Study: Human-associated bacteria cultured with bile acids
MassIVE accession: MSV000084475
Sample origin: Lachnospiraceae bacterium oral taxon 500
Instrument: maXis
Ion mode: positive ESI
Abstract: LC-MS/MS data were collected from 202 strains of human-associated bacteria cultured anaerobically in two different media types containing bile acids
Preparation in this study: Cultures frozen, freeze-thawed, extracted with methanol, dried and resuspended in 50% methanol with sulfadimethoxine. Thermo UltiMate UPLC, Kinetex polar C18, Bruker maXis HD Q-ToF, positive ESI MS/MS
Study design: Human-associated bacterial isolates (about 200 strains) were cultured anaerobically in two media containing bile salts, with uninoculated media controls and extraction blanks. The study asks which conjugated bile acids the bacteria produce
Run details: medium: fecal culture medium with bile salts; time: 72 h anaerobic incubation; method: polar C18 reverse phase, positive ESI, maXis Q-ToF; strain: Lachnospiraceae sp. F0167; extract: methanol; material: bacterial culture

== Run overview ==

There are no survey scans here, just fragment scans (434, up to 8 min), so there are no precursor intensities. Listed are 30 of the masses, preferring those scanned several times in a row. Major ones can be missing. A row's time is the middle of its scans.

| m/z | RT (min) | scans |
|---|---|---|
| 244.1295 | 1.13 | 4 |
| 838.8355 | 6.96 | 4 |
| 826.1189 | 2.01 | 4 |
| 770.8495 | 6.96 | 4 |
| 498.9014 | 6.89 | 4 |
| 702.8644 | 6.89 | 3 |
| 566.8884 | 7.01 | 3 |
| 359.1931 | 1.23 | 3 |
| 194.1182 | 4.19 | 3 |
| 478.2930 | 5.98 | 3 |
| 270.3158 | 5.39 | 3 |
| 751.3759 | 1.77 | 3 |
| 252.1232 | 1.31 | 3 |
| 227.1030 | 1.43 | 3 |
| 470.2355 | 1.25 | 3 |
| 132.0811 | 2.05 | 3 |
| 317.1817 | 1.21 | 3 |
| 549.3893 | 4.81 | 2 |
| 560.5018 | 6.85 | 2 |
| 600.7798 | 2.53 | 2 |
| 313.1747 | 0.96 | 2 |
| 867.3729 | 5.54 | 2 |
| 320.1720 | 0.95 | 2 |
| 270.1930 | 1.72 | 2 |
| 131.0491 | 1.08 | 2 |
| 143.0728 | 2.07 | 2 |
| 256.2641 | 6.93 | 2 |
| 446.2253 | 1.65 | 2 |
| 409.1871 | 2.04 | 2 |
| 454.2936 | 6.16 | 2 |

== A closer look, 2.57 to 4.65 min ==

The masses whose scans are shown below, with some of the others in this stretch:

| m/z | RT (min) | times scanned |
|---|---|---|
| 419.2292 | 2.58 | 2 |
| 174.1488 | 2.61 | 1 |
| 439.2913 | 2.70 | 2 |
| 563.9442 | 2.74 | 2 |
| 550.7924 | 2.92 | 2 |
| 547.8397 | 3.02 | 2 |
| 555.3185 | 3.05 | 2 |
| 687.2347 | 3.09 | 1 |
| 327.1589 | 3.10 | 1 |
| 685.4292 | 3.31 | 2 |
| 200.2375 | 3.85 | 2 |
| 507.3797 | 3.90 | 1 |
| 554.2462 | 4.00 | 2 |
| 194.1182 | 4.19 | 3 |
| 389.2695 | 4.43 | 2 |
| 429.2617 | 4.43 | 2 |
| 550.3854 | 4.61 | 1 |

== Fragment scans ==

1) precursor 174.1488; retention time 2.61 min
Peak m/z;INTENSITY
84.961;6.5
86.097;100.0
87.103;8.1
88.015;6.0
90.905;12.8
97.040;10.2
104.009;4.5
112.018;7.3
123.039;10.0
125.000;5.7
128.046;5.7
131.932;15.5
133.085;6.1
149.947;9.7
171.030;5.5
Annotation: Likely formula C9H19NO2 ([M+H]+, ion C9H20NO2+). (p = 0.94).
Peaks:
86.097 C5H12N+ (C4H8O2 lost)

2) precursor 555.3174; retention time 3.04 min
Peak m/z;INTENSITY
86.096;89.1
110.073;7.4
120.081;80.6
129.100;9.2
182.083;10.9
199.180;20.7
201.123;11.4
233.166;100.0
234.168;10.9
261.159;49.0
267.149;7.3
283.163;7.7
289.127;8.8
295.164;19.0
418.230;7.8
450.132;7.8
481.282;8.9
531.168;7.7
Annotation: Likely formula C30H42N4O6 ([M+H]+, ion C30H43N4O6+). (p = 0.98).
Possible structures for C30H42N4O6 [M+H]+ (probability):
CC(C)CC(NC(=O)C(N)Cc1ccccc1)C(=O)NC(CC(C)C)C(=O)NC(Cc1ccc(O)cc1)C(=O)O (in silico) 8%
CCC(C)C(NC(=O)C(CC(C)C)NC(=O)C(N)Cc1ccccc1)C(=O)NC(Cc1ccc(O)cc1)C(=O)O (in silico) 3%
none of these 89%
Peaks:
86.096 C5H12N+
120.081 C8H10N+
199.180 C11H23N2O+
201.123 C9H17N2O3+
233.166 C14H21N2O+
261.159 C15H21N2O2+
267.149 C17H19N2O+
283.163 C9H23N4O6+
295.164 C15H23N2O4+
481.282 C27H37N4O4+ (C3H6O2 lost)

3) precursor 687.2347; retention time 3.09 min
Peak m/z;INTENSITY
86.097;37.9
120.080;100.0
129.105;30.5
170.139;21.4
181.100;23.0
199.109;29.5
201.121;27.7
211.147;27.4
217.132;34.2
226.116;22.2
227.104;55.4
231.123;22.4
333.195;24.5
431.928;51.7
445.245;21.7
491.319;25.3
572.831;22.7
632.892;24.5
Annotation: Small ions: 86.097 C5H12N+.

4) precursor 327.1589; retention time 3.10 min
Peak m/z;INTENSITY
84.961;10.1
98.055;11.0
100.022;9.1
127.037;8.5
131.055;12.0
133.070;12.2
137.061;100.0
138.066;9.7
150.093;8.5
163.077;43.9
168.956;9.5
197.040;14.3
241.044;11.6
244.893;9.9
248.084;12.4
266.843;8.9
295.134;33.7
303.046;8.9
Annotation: The ion is C20H23O4+. (p = 1.00).
Possible structures for C20H26O6 [M+H-2H2O]+ (probability):
Secoisolariciresinol, COc1cc(CC(CO)C(CO)Cc2ccc(O)c(OC)c2)ccc1O 28%
none of these 72%
Peaks:
137.061 C8H9O2+
248.084 C17H12O2+•
295.134 C19H19O3+ (CH4O lost)

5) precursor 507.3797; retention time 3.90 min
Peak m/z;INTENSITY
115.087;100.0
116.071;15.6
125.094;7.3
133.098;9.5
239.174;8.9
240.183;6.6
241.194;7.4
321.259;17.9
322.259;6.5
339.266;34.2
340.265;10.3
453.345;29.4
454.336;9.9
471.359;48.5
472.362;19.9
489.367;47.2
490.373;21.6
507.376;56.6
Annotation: Level 3: C29H50N2O5 | [M+H]+ | Ornithine-DCA or isomer | CC(CCC(=O)NC(CCCN)C(=O)O)C1CCC2C3CCC4CC(O)CCC4(C)C3CC(O)C12C Alternative with the same formula: Ornithine-UDCA (CC(CCC(=O)NC(CCCN)C(=O)O)C1CCC2C3C(O)CC4CC(O)CCC4(C)C3CCC12C).
Peaks:
115.087 C5H11N2O+
116.071 C5H10NO2+
133.098 C5H13N2O2+
241.194 C18H25+
339.266 C19H35N2O3+
453.345 C26H47NO5+•
471.359 C29H47N2O3+ (2 H2O lost)
489.367 C29H49N2O4+ (H2O lost)
507.376 precursor

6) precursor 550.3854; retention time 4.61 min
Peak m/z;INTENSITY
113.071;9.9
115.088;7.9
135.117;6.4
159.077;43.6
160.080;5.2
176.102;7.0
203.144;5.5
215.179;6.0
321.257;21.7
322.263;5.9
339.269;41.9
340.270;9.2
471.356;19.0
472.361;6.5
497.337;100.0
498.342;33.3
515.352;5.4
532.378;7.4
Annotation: [M+H]+, C30H51N3O6, CC(CCC(=O)NC(CCCNC(N)=O)C(=O)O)C1CCC2C3CCC4CC(O)CCC4(C)C3CC(O)C12C, Citrulline-DCA [level 2] Alternative with the same formula: Citrulline-UDCA (CC(CCC(=O)NC(CCCNC(N)=O)C(=O)O)C1CCC2C3C(O)CC4CC(O)CCC4(C)C3CCC12C).
Peaks:
113.071 C5H9N2O+
135.117 C10H15+
159.077 C6H11N2O3+
339.269 C24H35O+
497.337 C30H45N2O4+ (2 H2O + NH3 lost)
532.378 C30H50N3O5+ (H2O lost)

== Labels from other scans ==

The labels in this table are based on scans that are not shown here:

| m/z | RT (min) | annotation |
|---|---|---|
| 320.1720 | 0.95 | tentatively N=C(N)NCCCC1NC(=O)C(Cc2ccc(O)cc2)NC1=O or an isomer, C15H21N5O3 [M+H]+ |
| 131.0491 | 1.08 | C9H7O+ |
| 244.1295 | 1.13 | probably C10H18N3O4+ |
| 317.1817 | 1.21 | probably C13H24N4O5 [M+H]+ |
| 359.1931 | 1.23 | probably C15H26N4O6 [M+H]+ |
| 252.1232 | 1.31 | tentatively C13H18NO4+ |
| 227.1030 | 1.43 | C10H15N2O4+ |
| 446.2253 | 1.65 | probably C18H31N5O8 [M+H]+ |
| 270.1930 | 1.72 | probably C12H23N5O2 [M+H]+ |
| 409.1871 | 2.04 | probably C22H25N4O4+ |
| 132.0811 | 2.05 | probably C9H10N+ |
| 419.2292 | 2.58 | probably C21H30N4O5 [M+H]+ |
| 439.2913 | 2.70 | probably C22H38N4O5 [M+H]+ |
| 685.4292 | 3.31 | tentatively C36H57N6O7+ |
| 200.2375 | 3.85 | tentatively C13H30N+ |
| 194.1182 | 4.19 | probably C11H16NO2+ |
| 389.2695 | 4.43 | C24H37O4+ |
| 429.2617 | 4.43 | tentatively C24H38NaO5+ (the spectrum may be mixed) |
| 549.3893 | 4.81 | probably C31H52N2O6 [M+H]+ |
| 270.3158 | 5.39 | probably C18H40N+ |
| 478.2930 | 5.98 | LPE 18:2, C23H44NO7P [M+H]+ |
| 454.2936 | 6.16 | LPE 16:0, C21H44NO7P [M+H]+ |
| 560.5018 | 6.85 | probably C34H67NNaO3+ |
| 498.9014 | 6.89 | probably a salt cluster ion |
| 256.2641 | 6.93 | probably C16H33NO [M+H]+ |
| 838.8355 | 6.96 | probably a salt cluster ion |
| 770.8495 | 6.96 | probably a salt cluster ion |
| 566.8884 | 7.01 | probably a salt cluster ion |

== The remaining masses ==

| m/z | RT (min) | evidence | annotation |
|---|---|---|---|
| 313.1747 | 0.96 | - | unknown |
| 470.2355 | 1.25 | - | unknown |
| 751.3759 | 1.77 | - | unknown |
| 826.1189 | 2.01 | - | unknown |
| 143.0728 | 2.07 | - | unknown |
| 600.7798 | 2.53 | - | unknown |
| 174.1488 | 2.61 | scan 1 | probably C9H19NO2 [M+H]+ |
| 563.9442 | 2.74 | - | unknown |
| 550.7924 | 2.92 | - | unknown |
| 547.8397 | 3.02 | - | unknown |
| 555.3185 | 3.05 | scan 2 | probably C30H42N4O6 [M+H]+ |
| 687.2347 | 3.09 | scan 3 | unknown |
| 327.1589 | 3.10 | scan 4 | C20H23O4+ |
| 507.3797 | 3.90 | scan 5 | tentatively Ornithine-DCA or an isomer, C29H50N2O5 [M+H]+ |
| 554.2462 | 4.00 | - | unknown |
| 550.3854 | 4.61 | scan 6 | putatively Citrulline-DCA or an isomer, C30H51N3O6 [M+H]+ |
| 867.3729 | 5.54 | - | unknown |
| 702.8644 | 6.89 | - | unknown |